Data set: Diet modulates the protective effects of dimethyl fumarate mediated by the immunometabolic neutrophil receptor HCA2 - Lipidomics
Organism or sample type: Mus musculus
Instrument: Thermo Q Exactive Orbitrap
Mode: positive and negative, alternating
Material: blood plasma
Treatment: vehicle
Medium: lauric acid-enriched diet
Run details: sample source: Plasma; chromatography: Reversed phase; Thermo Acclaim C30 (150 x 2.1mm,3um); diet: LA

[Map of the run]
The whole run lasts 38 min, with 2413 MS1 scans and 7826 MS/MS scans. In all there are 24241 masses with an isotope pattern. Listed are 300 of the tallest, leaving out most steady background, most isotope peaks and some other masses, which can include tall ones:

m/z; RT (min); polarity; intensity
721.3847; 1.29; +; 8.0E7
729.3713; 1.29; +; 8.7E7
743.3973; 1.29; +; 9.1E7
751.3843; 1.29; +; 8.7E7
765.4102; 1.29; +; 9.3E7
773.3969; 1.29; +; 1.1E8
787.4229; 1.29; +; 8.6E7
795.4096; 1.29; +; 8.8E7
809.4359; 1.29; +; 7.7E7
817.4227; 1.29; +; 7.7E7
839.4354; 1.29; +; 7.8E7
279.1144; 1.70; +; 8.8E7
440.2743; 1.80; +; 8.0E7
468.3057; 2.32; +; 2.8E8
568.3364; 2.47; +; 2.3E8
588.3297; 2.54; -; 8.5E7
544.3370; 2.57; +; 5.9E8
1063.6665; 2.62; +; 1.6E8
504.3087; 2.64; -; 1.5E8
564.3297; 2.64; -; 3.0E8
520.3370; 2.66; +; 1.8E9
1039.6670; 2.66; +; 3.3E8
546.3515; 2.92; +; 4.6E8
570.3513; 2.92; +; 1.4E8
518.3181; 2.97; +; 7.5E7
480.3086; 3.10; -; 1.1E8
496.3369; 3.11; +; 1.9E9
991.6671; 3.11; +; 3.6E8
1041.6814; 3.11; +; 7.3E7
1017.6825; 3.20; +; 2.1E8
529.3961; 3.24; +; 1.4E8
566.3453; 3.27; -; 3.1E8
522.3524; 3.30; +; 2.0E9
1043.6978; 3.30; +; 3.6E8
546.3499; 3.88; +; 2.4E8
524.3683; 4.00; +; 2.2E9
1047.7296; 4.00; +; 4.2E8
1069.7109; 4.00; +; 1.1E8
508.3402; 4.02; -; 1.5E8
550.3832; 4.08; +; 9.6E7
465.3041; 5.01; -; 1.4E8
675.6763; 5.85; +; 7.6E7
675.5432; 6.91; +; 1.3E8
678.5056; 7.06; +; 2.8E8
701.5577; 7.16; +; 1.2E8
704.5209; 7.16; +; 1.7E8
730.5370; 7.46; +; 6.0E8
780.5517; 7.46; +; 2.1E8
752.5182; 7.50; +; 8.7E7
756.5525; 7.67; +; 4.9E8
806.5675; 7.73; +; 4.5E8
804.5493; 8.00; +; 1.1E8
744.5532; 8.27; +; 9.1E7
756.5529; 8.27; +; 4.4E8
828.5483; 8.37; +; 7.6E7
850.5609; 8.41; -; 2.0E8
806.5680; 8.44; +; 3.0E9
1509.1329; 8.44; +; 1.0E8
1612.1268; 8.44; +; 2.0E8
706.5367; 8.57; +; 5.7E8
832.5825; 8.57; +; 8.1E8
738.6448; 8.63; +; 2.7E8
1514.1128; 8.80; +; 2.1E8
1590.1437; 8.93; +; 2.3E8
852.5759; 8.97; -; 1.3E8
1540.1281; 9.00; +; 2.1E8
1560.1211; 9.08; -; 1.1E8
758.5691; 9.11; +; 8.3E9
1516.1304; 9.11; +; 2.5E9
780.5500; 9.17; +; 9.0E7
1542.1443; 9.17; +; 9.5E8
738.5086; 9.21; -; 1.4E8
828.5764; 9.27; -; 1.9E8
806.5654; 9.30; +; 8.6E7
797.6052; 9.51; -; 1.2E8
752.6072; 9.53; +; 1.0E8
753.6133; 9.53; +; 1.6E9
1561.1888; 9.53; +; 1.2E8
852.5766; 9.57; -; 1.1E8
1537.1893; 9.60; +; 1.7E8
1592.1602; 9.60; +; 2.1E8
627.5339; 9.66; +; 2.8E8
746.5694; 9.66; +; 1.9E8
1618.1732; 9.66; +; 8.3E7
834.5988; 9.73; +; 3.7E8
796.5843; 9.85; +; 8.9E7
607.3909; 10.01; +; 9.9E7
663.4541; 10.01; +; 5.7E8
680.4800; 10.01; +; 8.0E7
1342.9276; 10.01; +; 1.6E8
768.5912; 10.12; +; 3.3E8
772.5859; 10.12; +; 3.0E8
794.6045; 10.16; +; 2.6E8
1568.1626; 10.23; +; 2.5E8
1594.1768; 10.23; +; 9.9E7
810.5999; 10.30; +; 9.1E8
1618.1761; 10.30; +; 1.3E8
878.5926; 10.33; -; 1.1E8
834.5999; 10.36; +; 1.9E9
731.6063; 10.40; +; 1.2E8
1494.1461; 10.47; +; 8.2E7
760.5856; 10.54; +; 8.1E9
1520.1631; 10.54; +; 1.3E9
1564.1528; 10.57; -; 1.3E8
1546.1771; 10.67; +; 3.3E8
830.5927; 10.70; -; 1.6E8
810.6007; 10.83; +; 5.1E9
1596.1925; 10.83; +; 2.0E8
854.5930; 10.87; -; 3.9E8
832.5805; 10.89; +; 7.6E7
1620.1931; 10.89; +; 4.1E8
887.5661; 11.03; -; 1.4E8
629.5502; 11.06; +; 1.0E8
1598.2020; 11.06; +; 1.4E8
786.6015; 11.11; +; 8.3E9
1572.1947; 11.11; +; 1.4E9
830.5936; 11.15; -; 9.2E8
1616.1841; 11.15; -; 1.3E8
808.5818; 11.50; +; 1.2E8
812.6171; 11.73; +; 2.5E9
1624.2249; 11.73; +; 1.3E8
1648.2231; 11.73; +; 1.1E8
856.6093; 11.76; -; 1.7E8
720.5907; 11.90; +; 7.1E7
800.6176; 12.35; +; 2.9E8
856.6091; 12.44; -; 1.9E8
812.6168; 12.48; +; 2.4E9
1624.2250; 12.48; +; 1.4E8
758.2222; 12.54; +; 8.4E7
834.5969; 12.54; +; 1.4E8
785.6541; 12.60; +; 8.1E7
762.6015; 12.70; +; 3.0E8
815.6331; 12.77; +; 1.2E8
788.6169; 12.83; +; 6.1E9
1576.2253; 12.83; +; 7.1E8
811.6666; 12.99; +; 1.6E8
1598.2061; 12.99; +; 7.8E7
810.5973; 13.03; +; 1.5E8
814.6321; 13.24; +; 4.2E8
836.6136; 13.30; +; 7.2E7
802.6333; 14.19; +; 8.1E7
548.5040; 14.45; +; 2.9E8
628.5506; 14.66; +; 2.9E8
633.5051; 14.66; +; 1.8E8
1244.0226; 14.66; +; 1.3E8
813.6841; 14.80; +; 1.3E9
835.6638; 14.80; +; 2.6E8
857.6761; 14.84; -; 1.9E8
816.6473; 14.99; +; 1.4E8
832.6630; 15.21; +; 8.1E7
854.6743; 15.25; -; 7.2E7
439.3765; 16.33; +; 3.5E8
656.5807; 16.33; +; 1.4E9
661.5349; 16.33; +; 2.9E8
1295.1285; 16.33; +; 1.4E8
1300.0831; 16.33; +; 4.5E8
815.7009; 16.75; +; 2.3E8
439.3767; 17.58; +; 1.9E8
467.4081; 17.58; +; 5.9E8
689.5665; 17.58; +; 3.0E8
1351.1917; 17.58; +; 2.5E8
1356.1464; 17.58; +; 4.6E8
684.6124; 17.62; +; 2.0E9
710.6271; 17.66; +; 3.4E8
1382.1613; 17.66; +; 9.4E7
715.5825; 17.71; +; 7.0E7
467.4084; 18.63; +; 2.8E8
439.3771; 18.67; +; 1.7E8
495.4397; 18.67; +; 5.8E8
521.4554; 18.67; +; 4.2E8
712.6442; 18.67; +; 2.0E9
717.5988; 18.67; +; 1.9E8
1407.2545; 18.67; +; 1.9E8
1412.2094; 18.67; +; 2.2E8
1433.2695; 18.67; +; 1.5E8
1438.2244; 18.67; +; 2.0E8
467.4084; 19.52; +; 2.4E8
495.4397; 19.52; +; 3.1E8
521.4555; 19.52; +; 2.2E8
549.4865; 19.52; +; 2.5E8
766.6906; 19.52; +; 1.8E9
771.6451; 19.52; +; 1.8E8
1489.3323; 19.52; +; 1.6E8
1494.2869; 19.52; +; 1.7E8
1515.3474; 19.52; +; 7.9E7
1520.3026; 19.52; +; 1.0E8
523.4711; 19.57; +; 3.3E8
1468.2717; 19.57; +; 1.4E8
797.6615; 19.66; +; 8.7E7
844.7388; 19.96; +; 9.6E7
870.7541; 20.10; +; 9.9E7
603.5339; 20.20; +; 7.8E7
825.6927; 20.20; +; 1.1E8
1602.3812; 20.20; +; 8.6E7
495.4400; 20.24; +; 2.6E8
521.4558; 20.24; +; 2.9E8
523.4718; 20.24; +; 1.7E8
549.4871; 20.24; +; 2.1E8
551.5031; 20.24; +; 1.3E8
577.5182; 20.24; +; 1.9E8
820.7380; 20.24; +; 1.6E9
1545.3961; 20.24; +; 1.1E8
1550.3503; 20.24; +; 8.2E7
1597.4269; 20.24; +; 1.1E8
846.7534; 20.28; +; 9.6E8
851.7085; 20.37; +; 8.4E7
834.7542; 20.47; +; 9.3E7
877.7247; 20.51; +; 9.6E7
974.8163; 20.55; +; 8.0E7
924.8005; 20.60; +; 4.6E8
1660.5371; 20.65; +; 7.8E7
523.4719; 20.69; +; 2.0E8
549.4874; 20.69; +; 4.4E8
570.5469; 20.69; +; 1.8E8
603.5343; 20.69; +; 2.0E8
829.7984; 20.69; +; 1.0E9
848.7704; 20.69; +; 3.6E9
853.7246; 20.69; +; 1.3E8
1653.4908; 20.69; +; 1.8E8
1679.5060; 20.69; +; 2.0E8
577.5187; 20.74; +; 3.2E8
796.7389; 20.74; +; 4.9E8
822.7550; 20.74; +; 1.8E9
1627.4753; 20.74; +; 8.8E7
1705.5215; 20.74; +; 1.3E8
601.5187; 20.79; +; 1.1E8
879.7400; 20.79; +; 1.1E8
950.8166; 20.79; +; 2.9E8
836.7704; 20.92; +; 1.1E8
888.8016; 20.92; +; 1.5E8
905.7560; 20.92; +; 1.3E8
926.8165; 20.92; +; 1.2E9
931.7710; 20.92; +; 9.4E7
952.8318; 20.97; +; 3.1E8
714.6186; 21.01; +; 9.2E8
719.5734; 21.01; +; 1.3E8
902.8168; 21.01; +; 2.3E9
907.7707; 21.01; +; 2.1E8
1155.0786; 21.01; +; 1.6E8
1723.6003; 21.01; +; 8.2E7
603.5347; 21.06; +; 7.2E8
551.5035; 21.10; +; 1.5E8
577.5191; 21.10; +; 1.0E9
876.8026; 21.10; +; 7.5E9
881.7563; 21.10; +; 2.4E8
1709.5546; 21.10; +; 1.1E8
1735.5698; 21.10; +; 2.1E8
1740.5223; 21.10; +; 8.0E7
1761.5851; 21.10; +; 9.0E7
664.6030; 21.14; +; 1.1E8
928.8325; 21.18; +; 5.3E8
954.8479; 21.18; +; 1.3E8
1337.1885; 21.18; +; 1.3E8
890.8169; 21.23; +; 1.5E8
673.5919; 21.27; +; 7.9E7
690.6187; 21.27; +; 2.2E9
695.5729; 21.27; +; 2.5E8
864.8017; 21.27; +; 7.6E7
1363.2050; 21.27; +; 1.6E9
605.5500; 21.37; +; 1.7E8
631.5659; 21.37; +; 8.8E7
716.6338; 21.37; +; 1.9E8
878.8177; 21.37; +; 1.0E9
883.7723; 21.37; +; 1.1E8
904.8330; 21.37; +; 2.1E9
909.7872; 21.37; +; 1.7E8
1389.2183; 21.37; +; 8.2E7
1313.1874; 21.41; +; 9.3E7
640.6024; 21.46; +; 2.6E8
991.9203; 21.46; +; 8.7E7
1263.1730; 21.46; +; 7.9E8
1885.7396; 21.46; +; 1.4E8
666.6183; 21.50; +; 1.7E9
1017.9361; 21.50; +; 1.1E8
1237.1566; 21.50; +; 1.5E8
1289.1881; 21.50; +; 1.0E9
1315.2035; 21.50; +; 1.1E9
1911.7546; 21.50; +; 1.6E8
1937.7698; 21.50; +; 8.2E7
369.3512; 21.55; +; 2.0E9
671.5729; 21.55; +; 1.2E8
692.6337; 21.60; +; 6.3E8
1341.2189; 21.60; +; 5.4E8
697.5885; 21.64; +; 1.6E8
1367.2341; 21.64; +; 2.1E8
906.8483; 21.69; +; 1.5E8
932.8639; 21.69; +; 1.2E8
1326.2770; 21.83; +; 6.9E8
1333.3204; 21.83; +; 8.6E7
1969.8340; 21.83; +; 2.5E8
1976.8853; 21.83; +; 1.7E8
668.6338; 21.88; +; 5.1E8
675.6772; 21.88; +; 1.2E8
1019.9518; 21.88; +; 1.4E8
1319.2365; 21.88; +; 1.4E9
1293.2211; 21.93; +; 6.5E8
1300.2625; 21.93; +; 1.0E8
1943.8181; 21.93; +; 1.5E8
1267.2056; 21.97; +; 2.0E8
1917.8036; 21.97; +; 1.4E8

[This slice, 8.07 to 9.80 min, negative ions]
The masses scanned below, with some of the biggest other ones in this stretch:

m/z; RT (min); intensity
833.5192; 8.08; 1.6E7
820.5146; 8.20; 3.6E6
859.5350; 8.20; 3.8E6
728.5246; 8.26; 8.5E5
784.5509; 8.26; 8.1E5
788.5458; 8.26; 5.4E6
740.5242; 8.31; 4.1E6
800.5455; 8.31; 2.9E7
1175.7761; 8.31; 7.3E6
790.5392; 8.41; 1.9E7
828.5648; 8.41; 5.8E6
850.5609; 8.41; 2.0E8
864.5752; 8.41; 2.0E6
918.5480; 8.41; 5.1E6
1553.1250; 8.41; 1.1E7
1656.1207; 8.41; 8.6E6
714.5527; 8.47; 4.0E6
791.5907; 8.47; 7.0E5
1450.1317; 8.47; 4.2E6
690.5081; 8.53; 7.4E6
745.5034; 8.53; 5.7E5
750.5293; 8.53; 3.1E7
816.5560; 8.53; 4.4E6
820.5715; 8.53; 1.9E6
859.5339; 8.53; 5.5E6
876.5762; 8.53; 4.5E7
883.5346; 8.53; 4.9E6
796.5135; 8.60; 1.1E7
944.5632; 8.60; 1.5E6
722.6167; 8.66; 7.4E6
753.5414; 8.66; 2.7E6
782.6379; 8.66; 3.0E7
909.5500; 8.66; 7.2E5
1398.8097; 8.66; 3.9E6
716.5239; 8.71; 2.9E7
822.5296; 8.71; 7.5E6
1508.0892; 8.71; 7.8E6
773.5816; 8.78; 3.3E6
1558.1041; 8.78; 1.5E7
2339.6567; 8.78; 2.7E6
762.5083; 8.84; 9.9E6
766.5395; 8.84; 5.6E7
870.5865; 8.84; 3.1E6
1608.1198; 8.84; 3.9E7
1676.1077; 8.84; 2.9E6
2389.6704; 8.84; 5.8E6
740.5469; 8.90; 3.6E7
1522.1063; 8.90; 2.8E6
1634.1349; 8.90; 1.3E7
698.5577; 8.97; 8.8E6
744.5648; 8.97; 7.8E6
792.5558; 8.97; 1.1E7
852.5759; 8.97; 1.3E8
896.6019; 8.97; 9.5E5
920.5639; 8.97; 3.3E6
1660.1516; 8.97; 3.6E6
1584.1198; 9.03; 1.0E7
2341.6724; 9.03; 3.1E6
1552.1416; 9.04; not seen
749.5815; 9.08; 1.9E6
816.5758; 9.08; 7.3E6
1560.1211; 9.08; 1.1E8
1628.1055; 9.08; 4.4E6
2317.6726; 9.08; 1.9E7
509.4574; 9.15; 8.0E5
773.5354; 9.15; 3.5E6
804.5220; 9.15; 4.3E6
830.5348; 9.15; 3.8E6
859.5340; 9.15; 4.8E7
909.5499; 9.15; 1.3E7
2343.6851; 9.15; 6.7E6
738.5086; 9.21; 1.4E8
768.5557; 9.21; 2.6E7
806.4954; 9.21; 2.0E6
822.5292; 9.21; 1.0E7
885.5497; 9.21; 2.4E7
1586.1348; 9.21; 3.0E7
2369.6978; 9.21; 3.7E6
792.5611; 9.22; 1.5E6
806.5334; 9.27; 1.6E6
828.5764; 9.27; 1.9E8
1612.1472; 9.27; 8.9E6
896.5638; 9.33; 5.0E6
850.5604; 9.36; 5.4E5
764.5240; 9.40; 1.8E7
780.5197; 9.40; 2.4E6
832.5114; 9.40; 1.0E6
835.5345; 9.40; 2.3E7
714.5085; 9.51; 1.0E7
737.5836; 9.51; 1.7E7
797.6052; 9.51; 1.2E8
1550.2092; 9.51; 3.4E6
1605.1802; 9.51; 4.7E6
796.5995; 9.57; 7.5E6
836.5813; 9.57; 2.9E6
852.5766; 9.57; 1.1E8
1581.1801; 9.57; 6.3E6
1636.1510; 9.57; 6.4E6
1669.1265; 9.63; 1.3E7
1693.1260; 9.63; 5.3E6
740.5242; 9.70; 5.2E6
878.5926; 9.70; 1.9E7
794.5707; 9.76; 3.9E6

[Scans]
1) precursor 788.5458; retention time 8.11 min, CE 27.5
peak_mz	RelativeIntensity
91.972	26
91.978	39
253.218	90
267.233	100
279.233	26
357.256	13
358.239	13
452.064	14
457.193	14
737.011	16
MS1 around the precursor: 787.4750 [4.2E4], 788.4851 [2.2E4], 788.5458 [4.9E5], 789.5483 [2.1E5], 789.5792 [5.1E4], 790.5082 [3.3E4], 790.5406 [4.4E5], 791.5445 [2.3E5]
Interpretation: Fragment formulas: 357.256 C20H38O3P-, 279.233 C18H31O2-, 267.233 C17H31O2-, 253.218 C16H29O2-. Tentative composition C42H79NO10P-.

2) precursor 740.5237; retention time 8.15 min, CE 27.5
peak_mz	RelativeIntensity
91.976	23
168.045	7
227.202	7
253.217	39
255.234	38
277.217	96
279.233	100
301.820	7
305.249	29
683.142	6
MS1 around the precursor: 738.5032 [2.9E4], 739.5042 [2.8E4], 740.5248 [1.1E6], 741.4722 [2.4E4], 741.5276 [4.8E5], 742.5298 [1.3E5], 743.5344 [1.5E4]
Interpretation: Peaks explained: 279.233 C18H31O2-, 277.217 C18H29O2-, 253.217 C16H29O2-. C41H75NO8P-; most likely C41H76NO8P as [M-H]-. No structure assigned. Confidence 0.97.
Candidates for C41H76NO8P [M-H]-, with the chance of each:
- CCCCCC=CCC=CCCCCCCCC(=O)OCC(COP(=O)(O)OCCN(C)C)OC(=O)CCCCCCCC=CCCCCCC, p=0.13
- CCCCCC=CCC=CCCCCCCCC(=O)OC(COC(=O)CCCCCCCC=CCCCCCC)COP(=O)(O)OCCN(C)C, p=0.05
- not listed, p=0.82

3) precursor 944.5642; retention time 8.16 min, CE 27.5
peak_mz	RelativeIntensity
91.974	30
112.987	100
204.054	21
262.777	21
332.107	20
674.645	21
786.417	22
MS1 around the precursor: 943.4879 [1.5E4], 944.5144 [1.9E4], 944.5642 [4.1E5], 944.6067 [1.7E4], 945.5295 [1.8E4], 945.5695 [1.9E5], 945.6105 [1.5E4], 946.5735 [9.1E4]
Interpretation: Tentative composition C50H84NNaO12P-. Another ion of the same compound would help confirm this. Confidence 0.83.

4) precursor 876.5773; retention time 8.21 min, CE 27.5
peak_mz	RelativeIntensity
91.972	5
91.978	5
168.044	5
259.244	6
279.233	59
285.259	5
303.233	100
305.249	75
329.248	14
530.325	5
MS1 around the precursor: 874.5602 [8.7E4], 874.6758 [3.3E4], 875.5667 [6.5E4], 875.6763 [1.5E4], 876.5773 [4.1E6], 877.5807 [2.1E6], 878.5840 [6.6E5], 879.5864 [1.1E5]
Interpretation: phosphatidylcholine; PC 20:3_20:4; C48H82NO8P; [M+HCOO]-. Double-bond positions are not determined.

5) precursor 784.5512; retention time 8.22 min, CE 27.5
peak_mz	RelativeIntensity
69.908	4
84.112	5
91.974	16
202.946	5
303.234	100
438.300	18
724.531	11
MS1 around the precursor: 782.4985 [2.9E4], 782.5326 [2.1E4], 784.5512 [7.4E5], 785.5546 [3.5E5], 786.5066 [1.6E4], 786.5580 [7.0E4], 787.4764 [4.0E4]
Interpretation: Tentatively the lipid PC O-34:4 (C42H78NO7P, [M+HCOO]-). Confidence 0.62.

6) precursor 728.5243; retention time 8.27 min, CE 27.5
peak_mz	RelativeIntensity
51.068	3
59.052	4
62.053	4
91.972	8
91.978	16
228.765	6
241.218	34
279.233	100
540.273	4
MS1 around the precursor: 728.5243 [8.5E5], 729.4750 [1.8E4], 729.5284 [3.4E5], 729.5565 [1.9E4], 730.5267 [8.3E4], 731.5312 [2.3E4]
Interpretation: Tentatively the lipid PC 32:2 (C40H76NO8P, [M-H]-). Another ion of the same compound would help confirm this. Confidence 0.58.

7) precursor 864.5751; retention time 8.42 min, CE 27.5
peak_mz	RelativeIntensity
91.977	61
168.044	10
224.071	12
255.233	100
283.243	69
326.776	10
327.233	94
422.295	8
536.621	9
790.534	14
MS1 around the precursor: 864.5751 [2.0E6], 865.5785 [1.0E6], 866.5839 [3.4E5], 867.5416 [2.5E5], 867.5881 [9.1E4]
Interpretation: Fragments are those of a phosphatidylcholine. Mass fits PC 16:0_22:6, C46H80NO8P, as [M+CH3COO]-.

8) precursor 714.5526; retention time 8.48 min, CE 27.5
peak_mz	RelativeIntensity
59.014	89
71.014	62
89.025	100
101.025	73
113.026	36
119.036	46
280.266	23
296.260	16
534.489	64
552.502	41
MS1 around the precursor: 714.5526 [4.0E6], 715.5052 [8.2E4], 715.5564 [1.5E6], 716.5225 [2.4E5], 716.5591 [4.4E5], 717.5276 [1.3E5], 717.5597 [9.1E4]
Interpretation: Fragments: 534.489 C34H64NO3-, 119.036 C4H7O4-, 101.025 C4H5O3-, 89.025 C3H5O3-, 71.014 C3H3O2-, 59.014 C2H3O2-. C40H76NO9-; most likely C40H77NO9 as [M-H]-. No structure assigned. Confidence 0.98. Likely class: Sphingolipids.

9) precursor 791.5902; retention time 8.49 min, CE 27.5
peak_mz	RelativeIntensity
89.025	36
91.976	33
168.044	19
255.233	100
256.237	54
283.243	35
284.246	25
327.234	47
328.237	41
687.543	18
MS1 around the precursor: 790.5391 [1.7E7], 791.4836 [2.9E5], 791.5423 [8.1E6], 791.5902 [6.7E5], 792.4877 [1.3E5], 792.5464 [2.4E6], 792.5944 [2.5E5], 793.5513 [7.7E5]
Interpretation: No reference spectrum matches. Formula: undetermined. Small ions: 89.025 C3H5O3-. The spectrum may be mixed.

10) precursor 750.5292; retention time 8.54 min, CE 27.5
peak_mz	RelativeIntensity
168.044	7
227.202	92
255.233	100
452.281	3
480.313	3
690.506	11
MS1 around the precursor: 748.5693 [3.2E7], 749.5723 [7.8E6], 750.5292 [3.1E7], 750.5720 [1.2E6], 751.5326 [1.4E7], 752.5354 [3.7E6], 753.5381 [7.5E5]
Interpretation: Elutes with scan 8, and the two masses fit one molecule, C40H77NO9, as [M-H]- there and [M+Cl]- here. Going by this scan only: Fragments: 690.506 C37H73NO8P-, 255.233 C16H31O2-, 227.202 C14H27O2-, 168.044 C4H11NO4P-. The fragments point to phosphatidylcholine: PC 14:0_16:0, C38H76NO8P, [M+HCOO]-. Branching and the place of the chain on the backbone are not determined.

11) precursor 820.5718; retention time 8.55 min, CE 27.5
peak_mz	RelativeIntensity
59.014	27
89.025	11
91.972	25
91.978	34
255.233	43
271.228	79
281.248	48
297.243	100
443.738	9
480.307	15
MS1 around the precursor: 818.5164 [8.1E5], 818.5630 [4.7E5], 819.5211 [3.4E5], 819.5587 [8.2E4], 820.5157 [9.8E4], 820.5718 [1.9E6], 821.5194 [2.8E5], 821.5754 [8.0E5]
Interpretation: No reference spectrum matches. Formula: undetermined. Small ions: 89.025 C3H5O3-, 59.014 C2H3O2-.

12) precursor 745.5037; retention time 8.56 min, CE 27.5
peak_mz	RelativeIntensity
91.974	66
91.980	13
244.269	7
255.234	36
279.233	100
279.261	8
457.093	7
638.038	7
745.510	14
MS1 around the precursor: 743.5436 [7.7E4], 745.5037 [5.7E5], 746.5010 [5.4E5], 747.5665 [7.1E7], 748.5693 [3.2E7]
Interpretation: C40H74O10P-; most likely C40H75O10P as [M-H]-. No structure assigned. Confidence 0.88. Likely class: Glycerophospholipids. This scan alone may not settle the call.

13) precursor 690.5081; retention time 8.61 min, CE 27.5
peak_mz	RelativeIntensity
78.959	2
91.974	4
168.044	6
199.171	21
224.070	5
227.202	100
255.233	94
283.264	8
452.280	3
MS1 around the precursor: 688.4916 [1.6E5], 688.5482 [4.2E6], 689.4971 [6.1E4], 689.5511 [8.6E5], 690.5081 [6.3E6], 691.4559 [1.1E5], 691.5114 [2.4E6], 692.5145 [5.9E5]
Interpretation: Comes out with scan 10, whose fragments include this mass, so it may be a piece formed before the scan. Without that clue: Fragments: 283.264 C18H35O2-, 255.233 C16H31O2-, 227.202 C14H27O2-, 224.070 C7H15NO5P-, 199.171 C12H23O2-, 168.044 C4H11NO4P-. Ion formula C37H73NO8P-; adduct and structure open. Confidence 0.94. Likely class: Glycerophospholipids.

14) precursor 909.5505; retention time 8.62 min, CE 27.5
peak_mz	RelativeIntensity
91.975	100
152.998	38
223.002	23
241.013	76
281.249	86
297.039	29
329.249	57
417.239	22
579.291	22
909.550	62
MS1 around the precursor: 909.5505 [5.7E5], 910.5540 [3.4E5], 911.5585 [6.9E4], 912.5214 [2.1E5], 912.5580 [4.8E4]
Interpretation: phosphatidylinositol; PI 18:1_22:5; C49H83O13P; [M-H]-.

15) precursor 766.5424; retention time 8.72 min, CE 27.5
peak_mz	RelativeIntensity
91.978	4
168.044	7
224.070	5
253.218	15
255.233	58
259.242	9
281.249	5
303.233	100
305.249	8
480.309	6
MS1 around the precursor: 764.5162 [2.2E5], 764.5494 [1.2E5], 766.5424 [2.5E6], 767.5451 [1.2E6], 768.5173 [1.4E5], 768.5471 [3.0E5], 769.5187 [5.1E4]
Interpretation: Peaks explained: 303.233 C20H31O2-, 255.233 C16H31O2-. C43H77NO8P-; most likely C43H78NO8P as [M-H]-. No structure assigned. Confidence 0.98. Likely class: Glycerophospholipids.
Candidates for C43H78NO8P [M-H]-, with the chance of each:
- CCCCCC=CCC=CCC=CCC=CCCCC(=O)OC(COC(=O)CCCCCCCCCCCCCCC)COP(=O)(O)OCCN(C)C, p=0.17
- CCC=CCC=CCC=CCC=CCCCCCCC(=O)OCC(COP(=O)(O)OCCN(C)C)OC(=O)CCCCCCCCCCCCCCC, p=0.06
- not listed, p=0.77

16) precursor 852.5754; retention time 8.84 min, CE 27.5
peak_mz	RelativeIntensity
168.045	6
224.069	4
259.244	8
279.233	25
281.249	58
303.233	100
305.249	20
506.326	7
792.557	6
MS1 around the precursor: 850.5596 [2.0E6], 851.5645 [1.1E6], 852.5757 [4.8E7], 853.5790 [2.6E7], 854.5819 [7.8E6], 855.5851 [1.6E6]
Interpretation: Fragments are those of a phosphatidylcholine. Mass fits PC 38:5, C46H82NO8P, as [M+HCOO]-.

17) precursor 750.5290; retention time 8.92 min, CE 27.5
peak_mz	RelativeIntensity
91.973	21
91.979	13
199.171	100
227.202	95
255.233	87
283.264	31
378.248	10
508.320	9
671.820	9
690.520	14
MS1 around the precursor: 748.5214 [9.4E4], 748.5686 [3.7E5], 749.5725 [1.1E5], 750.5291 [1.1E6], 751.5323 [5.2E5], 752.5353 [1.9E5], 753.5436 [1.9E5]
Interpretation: This mass peaks at the same time as that of scan 8, and together they fit one molecule, C40H77NO9, as [M-H]- there and [M+Cl]- here. From this scan alone: C39H77NO10P-; most likely C38H76NO8P as [M+HCOO]-. No structure assigned. Confidence 0.91.

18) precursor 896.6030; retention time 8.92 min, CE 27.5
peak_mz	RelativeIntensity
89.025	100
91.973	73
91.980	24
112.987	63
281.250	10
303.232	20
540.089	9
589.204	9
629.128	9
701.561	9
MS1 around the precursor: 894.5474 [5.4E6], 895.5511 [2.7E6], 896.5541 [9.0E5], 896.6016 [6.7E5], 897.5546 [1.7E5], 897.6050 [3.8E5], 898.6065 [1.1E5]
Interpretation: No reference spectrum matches. Formula: undetermined. Small ions: 89.025 C3H5O3-. The spectrum may be mixed.

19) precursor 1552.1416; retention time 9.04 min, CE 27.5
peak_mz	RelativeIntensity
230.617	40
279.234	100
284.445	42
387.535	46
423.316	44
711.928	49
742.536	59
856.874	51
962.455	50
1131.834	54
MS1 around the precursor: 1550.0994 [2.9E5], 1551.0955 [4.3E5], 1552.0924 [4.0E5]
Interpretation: Tentatively the lipid CL 74:0 (C83H162O17P2, [M+CH3COO]-). Much of the strong signal is not assigned to this ion.

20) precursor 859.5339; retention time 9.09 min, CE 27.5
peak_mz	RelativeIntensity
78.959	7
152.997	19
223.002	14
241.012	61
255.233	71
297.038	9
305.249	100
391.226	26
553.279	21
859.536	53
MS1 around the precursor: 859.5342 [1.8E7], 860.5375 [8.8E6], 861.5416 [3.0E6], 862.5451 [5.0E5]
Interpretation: [M-H]- of PI 16:0_20:3, C45H81O13P (rule-based lipid annotation).

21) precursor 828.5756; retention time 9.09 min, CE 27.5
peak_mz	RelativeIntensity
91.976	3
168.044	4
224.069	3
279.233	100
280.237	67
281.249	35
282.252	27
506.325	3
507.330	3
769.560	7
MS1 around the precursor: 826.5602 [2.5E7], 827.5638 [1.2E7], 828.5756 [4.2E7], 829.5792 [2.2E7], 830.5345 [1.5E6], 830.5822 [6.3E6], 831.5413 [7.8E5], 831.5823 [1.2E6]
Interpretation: C45H83NO10P-; most likely C44H82NO8P as [M+HCOO]-. No structure assigned. Confidence 0.97. Likely class: Glycerophospholipids.

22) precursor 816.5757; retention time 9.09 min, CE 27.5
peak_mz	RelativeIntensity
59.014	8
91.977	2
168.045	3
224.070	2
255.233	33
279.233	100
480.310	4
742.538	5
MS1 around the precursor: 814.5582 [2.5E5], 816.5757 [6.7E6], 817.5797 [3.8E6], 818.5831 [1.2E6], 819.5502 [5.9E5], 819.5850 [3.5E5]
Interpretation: Fragments: 279.233 C18H31O2-, 255.233 C16H31O2-, 59.014 C2H3O2-. Lipid: PC 16:0_18:2 (C42H80NO8P, [M+CH3COO]-).

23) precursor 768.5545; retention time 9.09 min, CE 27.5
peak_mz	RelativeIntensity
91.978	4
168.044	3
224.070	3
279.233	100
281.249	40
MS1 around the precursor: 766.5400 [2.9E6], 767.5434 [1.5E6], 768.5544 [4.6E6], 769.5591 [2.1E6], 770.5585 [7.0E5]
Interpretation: Fragment formulas: 281.249 C18H33O2-, 279.233 C18H31O2-. C43H79NO8P-; most likely C43H80NO8P as [M-H]-. No structure assigned. Confidence 0.99.
Candidates for C43H80NO8P [M-H]-, with the chance of each:
- PE-NMe2(18:2(9Z,12Z)/18:1(9Z)), CCCCCC=CCC=CCCCCCCCC(=O)OCC(COP(=O)(O)OCCN(C)C)OC(=O)CCCCCCCC=CCCCCCCCC, p=0.14
- PE-NMe2(18:1(9Z)/18:2(9Z,12Z)), CCCCCC=CCC=CCCCCCCCC(=O)OC(COC(=O)CCCCCCCC=CCCCCCCCC)COP(=O)(O)OCCN(C)C, p=0.03
- not listed, p=0.83

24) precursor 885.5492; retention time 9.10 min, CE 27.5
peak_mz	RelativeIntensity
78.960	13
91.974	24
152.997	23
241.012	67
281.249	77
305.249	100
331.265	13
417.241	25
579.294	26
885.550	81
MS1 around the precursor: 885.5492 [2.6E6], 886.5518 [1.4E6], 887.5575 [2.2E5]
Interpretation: The fragments point to phosphatidylinositol: PI 18:1_20:3, C47H83O13P, [M-H]-.

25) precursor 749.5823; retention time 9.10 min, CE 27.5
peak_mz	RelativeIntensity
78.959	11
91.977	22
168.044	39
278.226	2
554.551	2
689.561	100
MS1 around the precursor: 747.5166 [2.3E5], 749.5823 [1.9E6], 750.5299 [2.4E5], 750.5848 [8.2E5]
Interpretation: sphingomyelin; SM 34:0;O2; C39H81N2O6P; [M+HCOO]-.

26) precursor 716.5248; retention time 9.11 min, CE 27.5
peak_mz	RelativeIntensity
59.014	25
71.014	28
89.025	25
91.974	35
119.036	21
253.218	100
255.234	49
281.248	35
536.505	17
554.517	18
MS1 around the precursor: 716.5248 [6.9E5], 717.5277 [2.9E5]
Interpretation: C39H75NO8P-; most likely C39H76NO8P as [M-H]-. No structure assigned. Confidence 0.91. Likely class: Glycerophospholipids.

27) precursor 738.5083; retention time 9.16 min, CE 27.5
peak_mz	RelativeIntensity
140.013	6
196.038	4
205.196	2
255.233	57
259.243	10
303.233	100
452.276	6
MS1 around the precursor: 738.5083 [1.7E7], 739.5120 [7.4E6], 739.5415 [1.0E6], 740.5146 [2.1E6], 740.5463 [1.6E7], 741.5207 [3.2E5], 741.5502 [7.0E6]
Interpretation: Fragments are those of a phosphatidylethanolamine. Mass fits PE 16:0_20:4, C41H74NO8P, as [M-H]-.

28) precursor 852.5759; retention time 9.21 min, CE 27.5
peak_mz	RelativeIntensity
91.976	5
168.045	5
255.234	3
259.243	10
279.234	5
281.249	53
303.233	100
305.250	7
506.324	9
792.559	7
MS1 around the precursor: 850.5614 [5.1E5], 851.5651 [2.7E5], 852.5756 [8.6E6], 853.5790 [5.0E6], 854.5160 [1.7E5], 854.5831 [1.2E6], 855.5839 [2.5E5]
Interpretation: phosphatidylcholine; PC 18:1_20:4; C46H82NO8P; [M+HCOO]-.

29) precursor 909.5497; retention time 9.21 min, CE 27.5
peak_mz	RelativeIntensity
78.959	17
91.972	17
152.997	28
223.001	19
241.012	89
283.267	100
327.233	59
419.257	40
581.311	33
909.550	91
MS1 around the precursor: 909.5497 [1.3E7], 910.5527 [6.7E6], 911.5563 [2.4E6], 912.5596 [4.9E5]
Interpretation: Fragment formulas: 283.267 C18H35O2-, 241.012 C6H10O8P-. [M-H]- of PI 18:0_22:6, C49H83O13P (rule-based lipid annotation). Chain lengths come from the fragments; sn-positions and double-bond positions are open.

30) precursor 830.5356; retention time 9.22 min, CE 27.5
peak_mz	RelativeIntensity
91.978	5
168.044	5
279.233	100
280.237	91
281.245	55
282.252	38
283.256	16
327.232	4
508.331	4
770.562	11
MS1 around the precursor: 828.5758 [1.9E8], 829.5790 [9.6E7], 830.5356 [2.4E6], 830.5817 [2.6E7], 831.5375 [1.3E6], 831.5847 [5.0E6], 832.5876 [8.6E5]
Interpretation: Tentative composition C47H77NO9P-. Another ion of the same compound would help confirm this. Much of the strong signal is not assigned to this ion. The spectrum may be mixed.

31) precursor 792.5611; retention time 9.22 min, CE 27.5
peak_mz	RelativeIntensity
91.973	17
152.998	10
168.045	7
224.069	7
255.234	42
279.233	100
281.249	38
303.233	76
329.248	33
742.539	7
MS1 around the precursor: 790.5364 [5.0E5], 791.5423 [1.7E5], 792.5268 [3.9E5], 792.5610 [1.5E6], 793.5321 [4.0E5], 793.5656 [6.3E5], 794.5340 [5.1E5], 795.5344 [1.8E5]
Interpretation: Ion formula C45H79NO8P-; adduct and structure open. Confidence 0.98. Likely class: Glycerophospholipids.

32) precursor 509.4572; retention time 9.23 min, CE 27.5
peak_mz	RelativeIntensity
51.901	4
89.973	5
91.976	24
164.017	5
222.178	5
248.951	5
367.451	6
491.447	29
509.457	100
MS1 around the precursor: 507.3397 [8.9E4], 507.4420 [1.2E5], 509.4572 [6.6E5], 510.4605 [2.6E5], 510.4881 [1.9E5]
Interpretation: Tentative composition C32H61O4-.

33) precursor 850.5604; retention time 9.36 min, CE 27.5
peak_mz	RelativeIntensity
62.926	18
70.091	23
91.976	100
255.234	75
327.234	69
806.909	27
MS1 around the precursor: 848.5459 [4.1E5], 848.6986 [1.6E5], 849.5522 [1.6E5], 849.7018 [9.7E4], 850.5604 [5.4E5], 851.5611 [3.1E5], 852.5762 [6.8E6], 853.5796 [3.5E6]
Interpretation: C47H81NO10P-; most likely C46H80NO8P as [M+HCOO]-. No structure assigned. Confidence 0.80. Likely class: Glycerophospholipids.

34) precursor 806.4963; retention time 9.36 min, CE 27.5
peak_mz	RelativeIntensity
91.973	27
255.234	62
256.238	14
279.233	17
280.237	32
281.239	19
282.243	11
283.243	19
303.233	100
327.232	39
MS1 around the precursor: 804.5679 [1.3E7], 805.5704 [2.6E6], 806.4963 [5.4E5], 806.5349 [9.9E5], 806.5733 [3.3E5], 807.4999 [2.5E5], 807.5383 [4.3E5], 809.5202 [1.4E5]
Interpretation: This mass peaks at the same time as that of scan 27, and together they fit one molecule, C41H74NO8P, as [M-H]- there and [M-H+HCOONa]- here. The ion is then C42H74NNaO10P-.

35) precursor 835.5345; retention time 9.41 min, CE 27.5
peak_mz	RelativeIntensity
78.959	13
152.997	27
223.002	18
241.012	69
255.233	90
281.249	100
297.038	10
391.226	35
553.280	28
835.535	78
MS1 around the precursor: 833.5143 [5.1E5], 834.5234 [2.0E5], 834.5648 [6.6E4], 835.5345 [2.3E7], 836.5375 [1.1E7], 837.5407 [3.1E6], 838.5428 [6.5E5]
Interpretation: Level 3: PI 16:0_18:1 | C43H81O13P | [M-H]-.

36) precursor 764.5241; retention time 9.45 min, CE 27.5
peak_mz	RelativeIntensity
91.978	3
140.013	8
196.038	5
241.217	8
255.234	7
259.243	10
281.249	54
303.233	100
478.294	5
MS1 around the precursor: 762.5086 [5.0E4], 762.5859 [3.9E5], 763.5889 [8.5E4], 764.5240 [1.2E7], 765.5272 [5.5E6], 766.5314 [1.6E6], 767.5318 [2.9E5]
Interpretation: The fragments point to phosphatidylethanolamine: PE 18:1_20:4, C43H76NO8P, [M-H]-.

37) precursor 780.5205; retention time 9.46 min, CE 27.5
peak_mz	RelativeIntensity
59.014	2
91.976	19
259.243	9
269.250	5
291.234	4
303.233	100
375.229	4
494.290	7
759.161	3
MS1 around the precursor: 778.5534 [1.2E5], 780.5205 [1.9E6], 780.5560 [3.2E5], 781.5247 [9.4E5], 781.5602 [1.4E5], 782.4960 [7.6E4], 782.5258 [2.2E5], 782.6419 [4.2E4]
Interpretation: Assigned ions: 494.290 C23H45NO8P-, 303.233 C20H31O2-, 269.250 C17H33O2-, 259.243 C19H31-. Tentative composition C43H75NO9P-. Confidence 0.66.
Candidates for C43H76NO9P [M-H]-, with the chance of each:
- CCCCCC=CCC=CCC=CCC=CCCCC(=O)OC(COC(C)=O)COP(=O)(O)OCCNC(=O)CCCCCCCCCCCCCCC, p=0.21
- CCCCCC=CCC=CCC=CCC=CCCCC(=O)OCC(COP(=O)(O)OCCNC(=O)CCCCCCCCCCCCCCC)OC(C)=O, p=0.08
- not listed, p=0.71

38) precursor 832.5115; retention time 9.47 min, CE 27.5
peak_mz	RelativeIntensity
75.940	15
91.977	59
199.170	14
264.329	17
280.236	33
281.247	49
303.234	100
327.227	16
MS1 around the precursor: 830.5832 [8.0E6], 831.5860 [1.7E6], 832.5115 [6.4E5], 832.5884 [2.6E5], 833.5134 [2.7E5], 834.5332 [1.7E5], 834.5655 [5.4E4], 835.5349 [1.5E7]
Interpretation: Comes out with scan 36, and together they fit one molecule, C43H76NO8P, as [M-H]- there and [M-H+HCOONa]- here. Probably PE 38:5, C43H76NO8P, as [M-H+HCOONa]-. Another ion of the same compound would help confirm this. Confidence 0.77.

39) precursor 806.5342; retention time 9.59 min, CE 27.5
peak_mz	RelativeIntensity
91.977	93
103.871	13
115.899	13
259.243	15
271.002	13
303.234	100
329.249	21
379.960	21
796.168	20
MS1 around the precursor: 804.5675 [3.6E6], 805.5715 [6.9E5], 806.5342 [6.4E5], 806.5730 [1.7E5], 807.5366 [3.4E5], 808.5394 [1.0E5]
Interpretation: Assigned product ions: 329.249 C22H33O2-, 303.234 C20H31O2-, 271.002 C10H8O7P-, 259.243 C19H31-. C45H77NO9P-; most likely C45H78NO9P as [M-H]-. No structure assigned.

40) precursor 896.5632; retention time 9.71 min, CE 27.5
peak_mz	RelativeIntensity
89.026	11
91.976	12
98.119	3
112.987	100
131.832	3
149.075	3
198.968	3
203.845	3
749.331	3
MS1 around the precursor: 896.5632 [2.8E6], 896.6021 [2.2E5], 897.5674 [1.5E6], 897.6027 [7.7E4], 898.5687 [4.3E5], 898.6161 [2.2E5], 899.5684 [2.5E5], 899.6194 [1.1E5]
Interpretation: This mass peaks at the same time as that of scan 21, and together they fit one molecule, C44H82NO8P, as [M+HCOO]- there and [M+HCOO+HCOONa]- here. From this scan alone: Tentative composition C48H83NO12P-. Another ion of the same compound would help confirm this. Confidence 0.65.

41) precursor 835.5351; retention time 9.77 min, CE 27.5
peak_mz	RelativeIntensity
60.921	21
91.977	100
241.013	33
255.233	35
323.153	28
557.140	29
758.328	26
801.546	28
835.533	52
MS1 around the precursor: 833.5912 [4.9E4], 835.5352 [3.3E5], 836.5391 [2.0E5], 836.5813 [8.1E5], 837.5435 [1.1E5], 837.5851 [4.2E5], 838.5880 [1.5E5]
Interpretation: Tentative composition C43H80O13P-. Much of the strong signal is not assigned to this ion.

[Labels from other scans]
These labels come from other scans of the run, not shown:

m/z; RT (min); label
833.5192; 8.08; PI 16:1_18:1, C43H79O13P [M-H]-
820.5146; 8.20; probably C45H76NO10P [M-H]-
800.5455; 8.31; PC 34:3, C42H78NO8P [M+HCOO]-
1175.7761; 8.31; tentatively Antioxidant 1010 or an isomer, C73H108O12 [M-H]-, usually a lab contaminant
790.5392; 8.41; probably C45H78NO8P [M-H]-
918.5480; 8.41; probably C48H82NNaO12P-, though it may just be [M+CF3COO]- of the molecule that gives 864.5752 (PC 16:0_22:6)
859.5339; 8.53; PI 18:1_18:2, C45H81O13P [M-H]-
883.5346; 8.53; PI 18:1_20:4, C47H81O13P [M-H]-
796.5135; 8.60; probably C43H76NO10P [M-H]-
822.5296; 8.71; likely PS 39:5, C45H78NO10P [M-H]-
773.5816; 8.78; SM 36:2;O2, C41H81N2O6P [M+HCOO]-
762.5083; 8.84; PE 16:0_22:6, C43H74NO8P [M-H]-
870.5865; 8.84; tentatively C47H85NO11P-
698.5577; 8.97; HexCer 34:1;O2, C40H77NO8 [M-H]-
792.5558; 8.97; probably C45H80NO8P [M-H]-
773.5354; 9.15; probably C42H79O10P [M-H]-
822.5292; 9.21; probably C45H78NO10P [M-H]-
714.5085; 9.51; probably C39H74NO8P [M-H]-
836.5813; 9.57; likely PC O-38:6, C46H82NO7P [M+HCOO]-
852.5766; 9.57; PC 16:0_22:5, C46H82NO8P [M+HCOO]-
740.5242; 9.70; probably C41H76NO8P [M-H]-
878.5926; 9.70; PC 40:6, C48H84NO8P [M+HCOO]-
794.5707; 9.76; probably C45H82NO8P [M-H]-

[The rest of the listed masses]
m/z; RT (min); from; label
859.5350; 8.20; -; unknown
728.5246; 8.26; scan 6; tentatively PC 32:2, C40H76NO8P [M-H]-
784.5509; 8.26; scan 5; tentatively PC O-34:4, C42H78NO7P [M+HCOO]-
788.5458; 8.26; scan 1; tentatively C42H79NO10P-
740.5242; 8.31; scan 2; probably C41H76NO8P [M-H]-
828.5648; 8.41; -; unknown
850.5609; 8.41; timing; probably [M+HCOO]- of the molecule that gives 864.5752 (PC 16:0_22:6)
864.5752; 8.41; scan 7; PC 16:0_22:6, C46H80NO8P [M+CH3COO]-
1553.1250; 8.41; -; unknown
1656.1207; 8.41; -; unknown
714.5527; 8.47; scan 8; probably C40H77NO9 [M-H]-
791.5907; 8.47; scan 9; unknown
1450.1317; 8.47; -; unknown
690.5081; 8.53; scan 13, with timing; C37H73NO8P-, probably an in-source fragment of the molecule that gives 750.5293 (PC 14:0_16:0)
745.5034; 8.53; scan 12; probably C40H75O10P [M-H]-
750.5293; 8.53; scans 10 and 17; PC 14:0_16:0, C38H76NO8P [M+HCOO]-
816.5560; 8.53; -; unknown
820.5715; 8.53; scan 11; unknown
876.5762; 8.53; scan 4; PC 20:3_20:4, C48H82NO8P [M+HCOO]-
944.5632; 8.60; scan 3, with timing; probably [M+HCOO+HCOONa]- of the molecule that gives 876.5762 (PC 20:3_20:4)
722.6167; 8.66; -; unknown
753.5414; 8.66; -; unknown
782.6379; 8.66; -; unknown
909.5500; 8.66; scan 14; PI 18:1_22:5, C49H83O13P [M-H]-
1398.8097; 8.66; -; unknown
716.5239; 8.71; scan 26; probably C39H76NO8P [M-H]-
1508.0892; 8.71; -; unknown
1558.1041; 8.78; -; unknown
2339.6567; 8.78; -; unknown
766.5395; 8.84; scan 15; probably C43H78NO8P [M-H]-
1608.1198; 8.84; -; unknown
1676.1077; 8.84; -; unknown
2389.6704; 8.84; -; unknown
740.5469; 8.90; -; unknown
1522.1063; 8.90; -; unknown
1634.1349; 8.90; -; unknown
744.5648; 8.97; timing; probably [M+HCOO]- of the molecule that gives 698.5577 (HexCer 34:1;O2)
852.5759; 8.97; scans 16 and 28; PC 38:5, C46H82NO8P [M+HCOO]-
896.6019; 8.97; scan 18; unknown
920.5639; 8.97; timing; probably [M+HCOO+HCOONa]- of the molecule that gives 852.5759 (PC 38:5)
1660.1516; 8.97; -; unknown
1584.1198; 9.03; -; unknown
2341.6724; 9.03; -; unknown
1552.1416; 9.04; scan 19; tentatively CL 74:0, C83H162O17P2 [M+CH3COO]- (the spectrum may be mixed) (not in the survey scan, so doubtful)
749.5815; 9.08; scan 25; SM 34:0;O2, C39H81N2O6P [M+HCOO]-
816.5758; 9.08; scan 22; PC 16:0_18:2, C42H80NO8P [M+CH3COO]-
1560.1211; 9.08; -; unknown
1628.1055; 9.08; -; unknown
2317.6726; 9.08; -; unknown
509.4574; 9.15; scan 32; tentatively C32H61O4-
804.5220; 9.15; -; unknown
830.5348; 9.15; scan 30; tentatively C47H77NO9P- (the spectrum may be mixed)
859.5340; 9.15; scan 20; PI 16:0_20:3, C45H81O13P [M-H]-
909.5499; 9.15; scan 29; PI 18:0_22:6, C49H83O13P [M-H]-
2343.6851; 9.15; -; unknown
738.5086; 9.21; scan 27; PE 16:0_20:4, C41H74NO8P [M-H]-
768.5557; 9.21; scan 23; probably C43H80NO8P [M-H]-
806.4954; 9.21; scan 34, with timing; probably [M-H+HCOONa]- of the molecule that gives 738.5086 (PE 16:0_20:4)
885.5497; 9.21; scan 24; PI 18:1_20:3, C47H83O13P [M-H]-
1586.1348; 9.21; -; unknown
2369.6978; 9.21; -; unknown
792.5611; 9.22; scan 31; C45H79NO8P-
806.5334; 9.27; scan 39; probably C45H78NO9P [M-H]-
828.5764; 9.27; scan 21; probably C44H82NO8P [M+HCOO]-
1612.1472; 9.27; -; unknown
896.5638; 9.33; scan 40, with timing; tentatively C48H83NO12P-, though it may just be [M+HCOO+HCOONa]- of the molecule that gives 828.5764 (C44H82NO8P)
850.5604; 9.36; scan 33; probably C46H80NO8P [M+HCOO]-
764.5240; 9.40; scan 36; PE 18:1_20:4, C43H76NO8P [M-H]-
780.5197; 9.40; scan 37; tentatively C43H75NO9P-
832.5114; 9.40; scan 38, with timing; probably [M-H+HCOONa]- of the molecule that gives 764.5240 (PE 18:1_20:4)
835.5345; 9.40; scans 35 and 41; PI 16:0_18:1, C43H81O13P [M-H]-
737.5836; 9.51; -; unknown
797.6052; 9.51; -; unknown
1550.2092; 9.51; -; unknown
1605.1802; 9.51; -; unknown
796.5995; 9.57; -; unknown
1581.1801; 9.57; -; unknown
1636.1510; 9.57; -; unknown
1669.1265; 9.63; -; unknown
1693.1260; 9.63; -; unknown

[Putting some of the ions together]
- At 8.41 min, 2 masses probably come from one molecule, PC 16:0_22:6 (C46H80NO8P): 864.5752 [M+CH3COO]- and 850.5609 [M+HCOO]-.
- At 8.53 min, 2 masses probably come from one molecule, PC 20:3_20:4 (C48H82NO8P): 876.5762 [M+HCOO]- and 944.5632 [M+HCOO+HCOONa]-.
- At 8.53 min, 2 masses probably come from one molecule, PC 14:0_16:0 (C38H76NO8P): 750.5293 [M+HCOO]- and 690.5081 fragment.
- At 8.97 min, 2 masses probably come from one molecule, PC 38:5 (C46H82NO8P): 852.5759 [M+HCOO]- and 920.5639 [M+HCOO+HCOONa]-.
- At 8.97 min, 2 masses probably come from one molecule, HexCer 34:1;O2 (C40H77NO8): 698.5577 [M-H]- and 744.5648 [M+HCOO]-.
- At 9.21 min, 2 masses probably come from one molecule, PE 16:0_20:4 (C41H74NO8P): 738.5086 [M-H]- and 806.4954 [M-H+HCOONa]-.
- At 9.40 min, 2 masses probably come from one molecule, PE 18:1_20:4 (C43H76NO8P): 764.5240 [M-H]- and 832.5114 [M-H+HCOONa]-.